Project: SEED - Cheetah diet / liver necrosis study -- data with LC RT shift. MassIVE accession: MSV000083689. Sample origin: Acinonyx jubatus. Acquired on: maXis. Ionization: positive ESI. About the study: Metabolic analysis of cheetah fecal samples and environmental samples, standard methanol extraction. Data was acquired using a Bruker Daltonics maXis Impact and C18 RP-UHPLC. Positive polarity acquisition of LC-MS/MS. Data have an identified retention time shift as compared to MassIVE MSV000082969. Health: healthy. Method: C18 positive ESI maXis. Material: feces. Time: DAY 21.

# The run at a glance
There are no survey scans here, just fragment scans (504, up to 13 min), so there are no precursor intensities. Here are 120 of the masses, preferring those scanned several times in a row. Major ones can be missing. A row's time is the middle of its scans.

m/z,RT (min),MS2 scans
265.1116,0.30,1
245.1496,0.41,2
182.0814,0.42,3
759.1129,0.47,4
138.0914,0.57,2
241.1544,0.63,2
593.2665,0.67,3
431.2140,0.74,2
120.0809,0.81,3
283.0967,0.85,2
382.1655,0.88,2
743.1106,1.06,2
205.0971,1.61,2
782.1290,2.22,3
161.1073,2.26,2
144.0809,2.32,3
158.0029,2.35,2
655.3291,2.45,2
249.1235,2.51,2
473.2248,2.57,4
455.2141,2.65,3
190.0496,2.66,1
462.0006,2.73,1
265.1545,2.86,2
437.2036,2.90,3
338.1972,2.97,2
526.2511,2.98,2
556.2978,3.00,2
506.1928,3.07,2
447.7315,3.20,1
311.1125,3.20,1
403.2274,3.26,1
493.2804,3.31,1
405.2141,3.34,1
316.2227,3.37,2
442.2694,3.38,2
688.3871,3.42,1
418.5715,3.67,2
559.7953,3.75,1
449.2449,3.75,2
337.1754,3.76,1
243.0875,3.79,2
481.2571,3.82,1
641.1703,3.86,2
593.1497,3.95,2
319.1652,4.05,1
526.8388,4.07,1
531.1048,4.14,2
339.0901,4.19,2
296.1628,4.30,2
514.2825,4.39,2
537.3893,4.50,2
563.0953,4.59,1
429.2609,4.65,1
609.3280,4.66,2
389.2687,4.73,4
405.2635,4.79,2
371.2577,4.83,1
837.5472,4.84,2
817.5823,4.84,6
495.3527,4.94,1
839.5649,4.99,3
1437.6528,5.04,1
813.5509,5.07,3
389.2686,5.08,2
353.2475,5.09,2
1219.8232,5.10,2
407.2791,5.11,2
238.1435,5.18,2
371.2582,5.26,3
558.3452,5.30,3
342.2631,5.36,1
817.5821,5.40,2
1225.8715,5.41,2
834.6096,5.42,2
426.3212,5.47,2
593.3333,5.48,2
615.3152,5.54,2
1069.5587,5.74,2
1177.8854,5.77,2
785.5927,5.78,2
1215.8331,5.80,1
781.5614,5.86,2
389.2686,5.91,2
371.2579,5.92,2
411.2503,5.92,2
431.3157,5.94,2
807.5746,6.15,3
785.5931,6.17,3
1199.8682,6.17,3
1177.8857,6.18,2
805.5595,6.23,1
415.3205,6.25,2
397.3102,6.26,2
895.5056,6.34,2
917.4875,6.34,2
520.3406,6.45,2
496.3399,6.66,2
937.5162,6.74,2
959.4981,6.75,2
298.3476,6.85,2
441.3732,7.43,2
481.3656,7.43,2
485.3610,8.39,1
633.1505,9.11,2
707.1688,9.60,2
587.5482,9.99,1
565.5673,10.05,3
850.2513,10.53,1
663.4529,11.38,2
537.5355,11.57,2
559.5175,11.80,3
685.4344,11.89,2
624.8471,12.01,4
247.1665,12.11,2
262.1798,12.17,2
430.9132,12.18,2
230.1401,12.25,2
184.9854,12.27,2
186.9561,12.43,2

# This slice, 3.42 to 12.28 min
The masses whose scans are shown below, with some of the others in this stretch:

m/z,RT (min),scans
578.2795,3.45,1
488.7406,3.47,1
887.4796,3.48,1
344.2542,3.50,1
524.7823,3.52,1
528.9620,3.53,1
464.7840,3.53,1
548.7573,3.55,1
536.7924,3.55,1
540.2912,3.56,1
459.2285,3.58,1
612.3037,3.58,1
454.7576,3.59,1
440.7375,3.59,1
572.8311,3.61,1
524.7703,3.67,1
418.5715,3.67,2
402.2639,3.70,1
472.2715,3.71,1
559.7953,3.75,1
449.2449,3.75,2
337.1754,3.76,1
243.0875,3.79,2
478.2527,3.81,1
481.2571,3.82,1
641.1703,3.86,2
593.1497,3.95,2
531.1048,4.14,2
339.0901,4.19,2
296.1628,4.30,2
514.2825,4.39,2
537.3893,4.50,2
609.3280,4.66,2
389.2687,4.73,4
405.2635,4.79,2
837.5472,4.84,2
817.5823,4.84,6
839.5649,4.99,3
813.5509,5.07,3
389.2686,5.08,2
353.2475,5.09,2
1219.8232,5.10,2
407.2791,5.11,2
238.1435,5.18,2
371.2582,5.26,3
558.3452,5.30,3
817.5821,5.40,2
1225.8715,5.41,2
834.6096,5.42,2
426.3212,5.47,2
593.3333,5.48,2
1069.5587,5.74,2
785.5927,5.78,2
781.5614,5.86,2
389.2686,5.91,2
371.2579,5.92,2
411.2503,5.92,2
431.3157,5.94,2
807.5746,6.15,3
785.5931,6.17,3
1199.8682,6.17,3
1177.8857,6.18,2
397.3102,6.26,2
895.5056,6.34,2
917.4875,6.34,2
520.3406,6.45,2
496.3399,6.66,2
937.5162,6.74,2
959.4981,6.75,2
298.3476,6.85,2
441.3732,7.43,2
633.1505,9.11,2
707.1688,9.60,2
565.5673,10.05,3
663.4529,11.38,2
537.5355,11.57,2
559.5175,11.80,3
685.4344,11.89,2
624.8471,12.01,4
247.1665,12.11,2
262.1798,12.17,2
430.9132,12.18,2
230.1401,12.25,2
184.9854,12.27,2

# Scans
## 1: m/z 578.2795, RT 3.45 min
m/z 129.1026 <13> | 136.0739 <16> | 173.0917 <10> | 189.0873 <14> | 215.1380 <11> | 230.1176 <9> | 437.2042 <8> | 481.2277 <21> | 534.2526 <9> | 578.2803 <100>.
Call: Best ion formula, uncertain: C27H40N5O9+. This scan alone may not settle the call.
Peak formulas, by exact mass: 578.2803 precursor; 481.2277 C22H33N4O8+ (loss of C5H7NO); 230.1176 C14H16NO2+; 189.0873 C7H13N2O4+; 173.0917 C7H13N2O3+; 129.1026 C6H13N2O+
Structure candidates for C27H39N5O9 [M+H]+, most likely first: CC(C)CC(NC(=O)C(Cc1ccccc1)NC(=O)C(N)CC(=O)O)C(=O)N1CCCC1C(=O)NC(CO)C(=O)O (in silico): 0.07; CCC(C)C(NC(=O)C(Cc1ccccc1)NC(=O)C(N)CC(=O)O)C(=O)N1CCCC1C(=O)NC(CO)C(=O)O (in silico): 0.04; not listed: 0.89

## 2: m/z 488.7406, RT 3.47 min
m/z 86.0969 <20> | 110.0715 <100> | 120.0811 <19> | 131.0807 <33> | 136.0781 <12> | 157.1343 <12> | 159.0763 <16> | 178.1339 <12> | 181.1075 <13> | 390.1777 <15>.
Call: Low-mass fragments fit 159.0763 C6H11N2O3+, 120.0811 C8H10N+, 110.0715 C5H8N3+, 86.0969 C5H12N+. Formula: undetermined. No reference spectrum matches.

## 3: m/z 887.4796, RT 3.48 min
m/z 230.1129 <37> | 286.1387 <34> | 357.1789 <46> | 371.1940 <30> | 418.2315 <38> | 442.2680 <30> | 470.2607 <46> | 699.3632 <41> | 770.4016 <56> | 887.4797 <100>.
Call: Best ion formula, uncertain: C38H67N10O14+.
Peak formulas, by exact mass: 887.4797 precursor; 770.4016 C33H56N9O12+; 699.3632 C25H51N10O13+; 442.2680 C21H32N9O2+; 418.2315 C18H28N9O3+; 371.1940 C17H23N8O2+; 357.1789 C16H21N8O2+; 286.1387 C12H20N3O5+; 230.1129 C9H16N3O4+

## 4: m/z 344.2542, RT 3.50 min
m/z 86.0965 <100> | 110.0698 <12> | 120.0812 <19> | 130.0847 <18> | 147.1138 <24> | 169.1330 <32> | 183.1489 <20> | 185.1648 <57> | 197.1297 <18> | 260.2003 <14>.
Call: Tentatively Leu-Ile-Val, CCC(C)C(NC(=O)C(N)CC(C)C)C(=O)NC(C(=O)O)C(C)C or a related isomer (C17H33N3O4, [M+H]+).
Peak formulas, by exact mass: 185.1648 C10H21N2O+; 183.1489 C10H19N2O+; 169.1330 C9H17N2O+; 120.0812 C8H10N+; 86.0965 C5H12N+

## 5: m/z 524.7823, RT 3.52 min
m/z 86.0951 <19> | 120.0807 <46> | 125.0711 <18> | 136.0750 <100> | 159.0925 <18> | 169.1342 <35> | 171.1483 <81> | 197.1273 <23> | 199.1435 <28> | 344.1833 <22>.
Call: Low-mass fragments fit 125.0711 C6H9N2O+, 120.0807 C8H10N+. Formula: undetermined. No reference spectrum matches.

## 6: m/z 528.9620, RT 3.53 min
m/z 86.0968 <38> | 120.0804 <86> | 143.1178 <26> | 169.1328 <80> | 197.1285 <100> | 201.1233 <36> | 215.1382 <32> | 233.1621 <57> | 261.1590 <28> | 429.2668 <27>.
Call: Low-mass fragments fit 143.1178 C7H15N2O+, 120.0804 C8H10N+, 86.0968 C5H12N+. Formula: undetermined. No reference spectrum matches.

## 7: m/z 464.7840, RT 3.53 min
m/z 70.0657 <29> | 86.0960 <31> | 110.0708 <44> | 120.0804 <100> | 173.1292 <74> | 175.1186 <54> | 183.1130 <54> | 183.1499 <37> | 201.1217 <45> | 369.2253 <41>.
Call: Low-mass fragments fit 120.0804 C8H10N+, 110.0708 C5H8N3+, 86.0960 C5H12N+, 70.0657 C4H8N+. Formula: undetermined. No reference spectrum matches.

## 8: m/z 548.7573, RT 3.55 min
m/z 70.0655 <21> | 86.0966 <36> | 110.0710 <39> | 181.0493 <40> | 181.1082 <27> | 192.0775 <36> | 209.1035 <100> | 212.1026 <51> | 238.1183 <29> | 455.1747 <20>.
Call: Low-mass fragments fit 110.0710 C5H8N3+, 86.0966 C5H12N+, 70.0655 C4H8N+. Formula: undetermined. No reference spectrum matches.

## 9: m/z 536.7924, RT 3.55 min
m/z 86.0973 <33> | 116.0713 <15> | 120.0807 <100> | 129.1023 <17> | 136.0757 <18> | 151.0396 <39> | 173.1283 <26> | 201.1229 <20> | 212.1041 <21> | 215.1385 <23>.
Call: Low-mass fragments fit 173.1283 C8H17N2O2+, 136.0757 C8H10NO+, 129.1023 C6H13N2O+, 120.0807 C8H10N+. Formula: undetermined. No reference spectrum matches.

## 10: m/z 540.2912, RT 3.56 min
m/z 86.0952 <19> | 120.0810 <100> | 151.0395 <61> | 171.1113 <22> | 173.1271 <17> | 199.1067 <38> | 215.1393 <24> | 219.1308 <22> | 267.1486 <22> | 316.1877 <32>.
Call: Low-mass fragments fit 120.0810 C8H10N+. Formula: undetermined. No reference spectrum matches.

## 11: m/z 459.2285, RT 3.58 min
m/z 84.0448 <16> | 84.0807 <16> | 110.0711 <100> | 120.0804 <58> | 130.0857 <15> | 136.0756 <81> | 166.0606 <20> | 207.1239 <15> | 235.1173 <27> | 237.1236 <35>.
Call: Low-mass fragments fit 166.0606 C7H8N3O2+, 136.0756 C8H10NO+, 120.0804 C8H10N+, 110.0711 C5H8N3+, 84.0807 C5H10N+, 84.0448 C4H6NO+. Formula: undetermined. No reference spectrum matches.

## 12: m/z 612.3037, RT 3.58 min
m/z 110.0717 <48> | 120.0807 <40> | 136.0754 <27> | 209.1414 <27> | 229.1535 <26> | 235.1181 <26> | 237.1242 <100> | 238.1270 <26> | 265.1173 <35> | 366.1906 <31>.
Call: Low-mass fragments fit 136.0754 C8H10NO+, 120.0807 C8H10N+, 110.0717 C5H8N3+. Formula: undetermined. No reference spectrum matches.

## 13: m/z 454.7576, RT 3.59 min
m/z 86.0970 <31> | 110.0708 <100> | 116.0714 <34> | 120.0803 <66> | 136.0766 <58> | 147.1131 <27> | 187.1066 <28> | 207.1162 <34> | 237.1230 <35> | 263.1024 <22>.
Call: Low-mass fragments fit 147.1131 C6H15N2O2+, 120.0803 C8H10N+, 110.0708 C5H8N3+, 86.0970 C5H12N+. Formula: undetermined. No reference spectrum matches.

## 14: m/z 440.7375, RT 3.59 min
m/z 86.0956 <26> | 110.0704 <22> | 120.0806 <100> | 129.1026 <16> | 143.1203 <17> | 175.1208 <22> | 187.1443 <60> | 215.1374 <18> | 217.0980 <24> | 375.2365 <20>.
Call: Low-mass fragments fit 129.1026 C6H13N2O+, 120.0806 C8H10N+. Formula: undetermined. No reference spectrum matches.

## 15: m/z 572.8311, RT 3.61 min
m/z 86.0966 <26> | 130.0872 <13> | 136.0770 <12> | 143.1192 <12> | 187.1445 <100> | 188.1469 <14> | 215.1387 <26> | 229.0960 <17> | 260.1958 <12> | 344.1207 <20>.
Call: Low-mass fragments fit 86.0966 C5H12N+. Formula: undetermined. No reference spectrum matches.

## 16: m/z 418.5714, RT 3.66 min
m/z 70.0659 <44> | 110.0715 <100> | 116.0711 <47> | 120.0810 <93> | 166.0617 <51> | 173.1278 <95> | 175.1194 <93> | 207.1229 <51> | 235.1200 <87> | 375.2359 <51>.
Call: Low-mass fragments fit 120.0810 C8H10N+, 116.0711 C5H10NO2+, 110.0715 C5H8N3+. Formula: undetermined. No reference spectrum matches.

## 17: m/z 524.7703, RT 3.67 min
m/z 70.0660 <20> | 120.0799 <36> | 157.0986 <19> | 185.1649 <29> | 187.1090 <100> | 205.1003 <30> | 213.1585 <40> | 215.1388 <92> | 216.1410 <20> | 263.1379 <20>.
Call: Formula: undetermined. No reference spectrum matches.

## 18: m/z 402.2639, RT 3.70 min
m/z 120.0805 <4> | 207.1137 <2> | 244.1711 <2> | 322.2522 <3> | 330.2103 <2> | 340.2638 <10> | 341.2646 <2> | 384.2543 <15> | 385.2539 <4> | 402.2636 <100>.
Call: Likely formula C24H35NO4 ([M+H]+, ion C24H36NO4+).
Peak formulas, by exact mass: 402.2636 precursor; 384.2543 C24H34NO3+ (loss of H2O); 340.2638 C23H34NO+ (loss of CH2O3); 322.2522 C23H32N+ (loss of CH4O4); 120.0805 C8H10N+

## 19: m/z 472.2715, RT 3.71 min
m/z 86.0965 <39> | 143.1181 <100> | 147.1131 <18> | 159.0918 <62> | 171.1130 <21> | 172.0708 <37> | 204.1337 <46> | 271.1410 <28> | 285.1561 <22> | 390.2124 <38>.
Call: Low-mass fragments fit 171.1130 C8H15N2O2+, 159.0918 C10H11N2+, 147.1131 C6H15N2O2+, 143.1181 C7H15N2O+, 86.0965 C5H12N+. Formula: undetermined. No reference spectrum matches.

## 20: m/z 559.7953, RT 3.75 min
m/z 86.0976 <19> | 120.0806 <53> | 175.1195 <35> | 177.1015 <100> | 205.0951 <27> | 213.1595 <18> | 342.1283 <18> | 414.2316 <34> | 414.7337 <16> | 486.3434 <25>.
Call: Low-mass fragments fit 120.0806 C8H10N+. Formula: undetermined. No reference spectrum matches.

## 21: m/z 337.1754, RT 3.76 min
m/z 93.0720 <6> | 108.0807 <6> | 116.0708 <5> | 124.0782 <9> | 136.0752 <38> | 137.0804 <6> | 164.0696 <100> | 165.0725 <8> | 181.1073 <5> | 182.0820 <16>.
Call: Best ion formula, uncertain: C17H25N2O5+.
Peak formulas, by exact mass: 182.0820 C9H12NO3+; 181.1073 C7H17O5+; 164.0696 C9H10NO2+; 136.0752 C8H10NO+; 116.0708 C5H10NO2+; 108.0807 C7H10N+

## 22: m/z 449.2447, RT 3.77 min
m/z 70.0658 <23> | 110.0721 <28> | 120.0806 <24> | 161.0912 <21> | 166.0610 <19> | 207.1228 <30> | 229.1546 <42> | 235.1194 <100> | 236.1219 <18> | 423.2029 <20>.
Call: Likely magnesium adduct ion: MgC17H37N4O8+.

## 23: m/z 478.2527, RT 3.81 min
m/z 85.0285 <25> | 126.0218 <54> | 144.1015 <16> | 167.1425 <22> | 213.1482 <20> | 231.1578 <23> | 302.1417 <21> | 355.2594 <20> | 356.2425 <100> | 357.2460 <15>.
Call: Best ion formula, uncertain: C22H37N3NaO7+. Another ion of the same compound would help confirm this.
Peak formulas, by exact mass: 356.2425 C19H34NO5+; 355.2594 C19H35N2O4+; 213.1482 C12H21O3+; 167.1425 C11H19O+; 144.1015 C7H14NO2+; 85.0285 C4H5O2+

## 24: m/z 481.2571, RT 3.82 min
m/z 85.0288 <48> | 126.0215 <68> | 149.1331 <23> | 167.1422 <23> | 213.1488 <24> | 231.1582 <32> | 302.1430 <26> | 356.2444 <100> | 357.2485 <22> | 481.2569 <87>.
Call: Likely formula C21H40N2O8S ([M+H]+, ion C21H41N2O8S+). Class: Fatty Acyls.
Peak formulas, by exact mass: 481.2569 precursor; 302.1430 C14H24NO4S+; 231.1582 C12H23O4+; 213.1488 C12H21O3+; 167.1422 C11H19O+; 149.1331 C11H17+; 126.0215 C2H8NO3S+; 85.0288 C4H5O2+
Structure candidates for C21H40N2O8S [M+H]+, most likely first: C[N+](C)(C)CC(CC(=O)[O-])OC(=O)CCCCCCCCCCC(=O)NCCS(=O)(=O)O (in silico): 0.22; not listed: 0.78

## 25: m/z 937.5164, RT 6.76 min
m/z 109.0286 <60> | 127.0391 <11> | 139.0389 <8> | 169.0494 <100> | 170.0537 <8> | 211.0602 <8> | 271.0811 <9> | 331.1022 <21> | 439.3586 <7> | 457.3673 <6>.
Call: The ion is C49H77O17+.
Peak formulas, by exact mass: 457.3673 C30H49O3+; 331.1022 C14H19O9+; 271.0811 C12H15O7+; 211.0602 C10H11O5+; 169.0494 C8H9O4+; 139.0389 C7H7O3+; 127.0391 C6H7O3+; 109.0286 C6H5O2+

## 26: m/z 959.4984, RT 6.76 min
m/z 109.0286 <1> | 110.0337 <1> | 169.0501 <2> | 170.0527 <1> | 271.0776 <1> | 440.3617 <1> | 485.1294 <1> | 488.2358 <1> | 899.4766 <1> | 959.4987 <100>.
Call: Likely formula C49H76O17 ([M+Na]+, ion C49H76NaO17+). Another ion of the same compound would help confirm this.
Peak formulas, by exact mass: 959.4987 precursor; 899.4766 C47H72NaO15+ (loss of C2H4O2); 488.2358 C34H32O3+•; 440.3617 C28H49NaO2+•; 169.0501 C8H9O4+; 109.0286 C6H5O2+

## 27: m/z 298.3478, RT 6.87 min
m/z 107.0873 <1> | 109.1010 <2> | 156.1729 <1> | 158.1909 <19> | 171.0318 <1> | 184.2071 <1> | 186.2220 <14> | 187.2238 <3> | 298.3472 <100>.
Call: The ion is C20H44N+. Class: Organonitrogen compounds.
Peak formulas, by exact mass: 298.3472 precursor; 186.2220 C12H28N+; 158.1909 C10H24N+

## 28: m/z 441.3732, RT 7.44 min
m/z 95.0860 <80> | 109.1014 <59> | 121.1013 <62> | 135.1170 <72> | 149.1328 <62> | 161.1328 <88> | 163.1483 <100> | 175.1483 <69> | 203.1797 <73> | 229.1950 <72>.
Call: Soyaspongenol C, C30H48O2, [M+H]+, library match (level 2). SMILES CC1(C)C=CC2(C)CCC3(C)C(=CCC4C5(C)CCC(O)C(C)(CO)C5CCC43C)C2C1.
Peak formulas, by exact mass: 229.1950 C17H25+; 203.1797 C15H23+; 175.1483 C13H19+; 163.1483 C12H19+; 161.1328 C12H17+; 149.1328 C11H17+; 135.1170 C10H15+; 121.1013 C9H13+; 109.1014 C8H13+; 95.0860 C7H11+

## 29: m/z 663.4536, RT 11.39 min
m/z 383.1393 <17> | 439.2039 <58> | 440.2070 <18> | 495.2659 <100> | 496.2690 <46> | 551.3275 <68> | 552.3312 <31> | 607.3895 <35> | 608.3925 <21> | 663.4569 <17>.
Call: Tris(2,4-di-tert-butylphenyl)phosphate, C42H63O4P, [M+H]+, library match (level 2). SMILES CC(C)(C)c1ccc(OP(=O)(Oc2ccc(C(C)(C)C)cc2C(C)(C)C)Oc2ccc(C(C)(C)C)cc2C(C)(C)C)c(C(C)(C)C)c1 Stereochemistry is not determined.
Peak formulas, by exact mass: 663.4569 precursor; 607.3895 C38H56O4P+ (loss of C4H8); 551.3275 C34H48O4P+; 495.2659 C30H40O4P+; 439.2039 C26H32O4P+; 383.1393 C22H24O4P+

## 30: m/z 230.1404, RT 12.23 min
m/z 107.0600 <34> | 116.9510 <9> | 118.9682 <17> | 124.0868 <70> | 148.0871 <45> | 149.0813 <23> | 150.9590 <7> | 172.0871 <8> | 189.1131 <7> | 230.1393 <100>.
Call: The ion is C12H16N5+. Class: Diazines.
Peak formulas, by exact mass: 230.1393 precursor; 189.1131 C10H13N4+ (loss of C2H3N); 172.0871 C10H10N3+ (loss of C2H6N2); 149.0813 C7H9N4+ (loss of C5H7N); 148.0871 C8H10N3+ (loss of C4H6N2); 124.0868 C6H10N3+; 107.0600 C6H7N2+

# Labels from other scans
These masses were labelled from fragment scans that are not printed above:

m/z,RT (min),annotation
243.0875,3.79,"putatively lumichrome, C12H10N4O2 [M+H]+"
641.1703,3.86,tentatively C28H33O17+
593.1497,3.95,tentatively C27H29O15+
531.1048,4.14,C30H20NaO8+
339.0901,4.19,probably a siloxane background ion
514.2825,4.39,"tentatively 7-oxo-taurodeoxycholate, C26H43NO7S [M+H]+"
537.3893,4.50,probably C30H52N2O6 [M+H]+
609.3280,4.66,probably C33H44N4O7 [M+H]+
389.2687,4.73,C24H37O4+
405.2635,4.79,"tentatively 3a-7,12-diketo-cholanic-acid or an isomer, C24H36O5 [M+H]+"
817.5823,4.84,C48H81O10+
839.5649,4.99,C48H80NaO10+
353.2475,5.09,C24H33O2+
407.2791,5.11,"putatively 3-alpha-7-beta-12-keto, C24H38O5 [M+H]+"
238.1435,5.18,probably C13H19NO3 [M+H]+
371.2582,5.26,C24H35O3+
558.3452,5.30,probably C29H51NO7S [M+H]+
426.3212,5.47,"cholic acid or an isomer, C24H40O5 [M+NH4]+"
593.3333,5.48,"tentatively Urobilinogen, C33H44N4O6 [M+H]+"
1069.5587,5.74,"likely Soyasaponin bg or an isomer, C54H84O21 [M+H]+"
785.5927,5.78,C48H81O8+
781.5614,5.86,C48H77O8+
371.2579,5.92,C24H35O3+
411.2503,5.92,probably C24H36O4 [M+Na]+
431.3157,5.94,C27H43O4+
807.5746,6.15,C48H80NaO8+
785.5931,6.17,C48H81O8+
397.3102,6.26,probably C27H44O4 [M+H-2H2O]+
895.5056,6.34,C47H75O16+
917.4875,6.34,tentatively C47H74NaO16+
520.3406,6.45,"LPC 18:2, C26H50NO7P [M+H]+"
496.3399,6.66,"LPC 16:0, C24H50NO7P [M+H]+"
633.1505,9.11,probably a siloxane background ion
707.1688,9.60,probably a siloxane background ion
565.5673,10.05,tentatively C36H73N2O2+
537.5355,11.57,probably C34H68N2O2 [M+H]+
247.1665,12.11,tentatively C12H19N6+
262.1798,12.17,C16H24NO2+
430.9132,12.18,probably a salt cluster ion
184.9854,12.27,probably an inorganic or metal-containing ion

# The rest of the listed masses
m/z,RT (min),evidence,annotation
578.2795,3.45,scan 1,tentatively C27H40N5O9+
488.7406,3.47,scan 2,not assigned
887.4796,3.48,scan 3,tentatively C38H67N10O14+
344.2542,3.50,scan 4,"tentatively Leu-Ile-Val or an isomer, C17H33N3O4 [M+H]+"
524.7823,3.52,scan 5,not assigned
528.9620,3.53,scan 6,not assigned
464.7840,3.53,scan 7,not assigned
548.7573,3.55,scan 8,not assigned
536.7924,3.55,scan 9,not assigned
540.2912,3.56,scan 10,not assigned
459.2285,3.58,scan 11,not assigned
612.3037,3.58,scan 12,not assigned
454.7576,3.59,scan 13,not assigned
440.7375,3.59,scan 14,not assigned
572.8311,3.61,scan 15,not assigned
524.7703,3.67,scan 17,not assigned
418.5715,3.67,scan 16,not assigned
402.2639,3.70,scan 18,probably C24H35NO4 [M+H]+
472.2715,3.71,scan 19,not assigned
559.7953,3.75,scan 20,not assigned
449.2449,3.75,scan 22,probably a magnesium adduct ion
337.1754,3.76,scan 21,tentatively C17H25N2O5+
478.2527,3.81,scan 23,tentatively C22H37N3NaO7+
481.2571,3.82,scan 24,probably C21H40N2O8S [M+H]+
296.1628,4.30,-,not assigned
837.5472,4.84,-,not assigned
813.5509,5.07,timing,probably [2M+H]+ of the molecule that gives 407.2791 (putatively 3-alpha-7-beta-12-keto)
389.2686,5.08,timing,probably [M+H-H2O]+ of the molecule that gives 407.2791 (putatively 3-alpha-7-beta-12-keto)
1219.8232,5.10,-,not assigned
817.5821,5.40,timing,probably [2M+H]+ of the molecule that gives 426.3212 (cholic acid or an isomer)
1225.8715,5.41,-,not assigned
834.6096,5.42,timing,probably [2M+NH4]+ of the molecule that gives 426.3212 (cholic acid or an isomer)
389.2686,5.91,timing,probably [M+H]+ of the molecule that gives 411.2503 (C24H36O4)
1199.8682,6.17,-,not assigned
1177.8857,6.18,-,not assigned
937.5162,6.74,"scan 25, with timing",probably [M+H]+ of the molecule that gives 959.4981 (C49H76O17)
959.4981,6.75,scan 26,probably C49H76O17 [M+Na]+
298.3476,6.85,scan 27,C20H44N+
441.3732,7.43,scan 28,"putatively Soyaspongenol C, C30H48O2 [M+H]+"
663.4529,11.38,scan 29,"putatively Tris(2,4-di-tert-butylphenyl)phosphate, C42H63O4P [M+H]+, usually a lab contaminant"
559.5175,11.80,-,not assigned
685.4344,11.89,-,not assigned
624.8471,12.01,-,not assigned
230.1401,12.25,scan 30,C12H16N5+

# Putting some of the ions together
- At 5.11 min, 3 masses probably come from one molecule, putatively 3-alpha-7-beta-12-keto (C24H38O5): 407.2791 [M+H]+, 389.2686 [M+H-H2O]+ and 813.5509 [2M+H]+.
- At 5.47 min, 3 masses probably come from one molecule, cholic acid or an isomer (C24H40O5): 426.3212 [M+NH4]+, 817.5821 [2M+H]+ and 834.6096 [2M+NH4]+.
- At 5.92 min, 2 masses probably come from one molecule, C24H36O4: 411.2503 [M+Na]+ and 389.2686 [M+H]+.
- At 6.75 min, 2 masses probably come from one molecule, C49H76O17: 959.4981 [M+Na]+ and 937.5162 [M+H]+.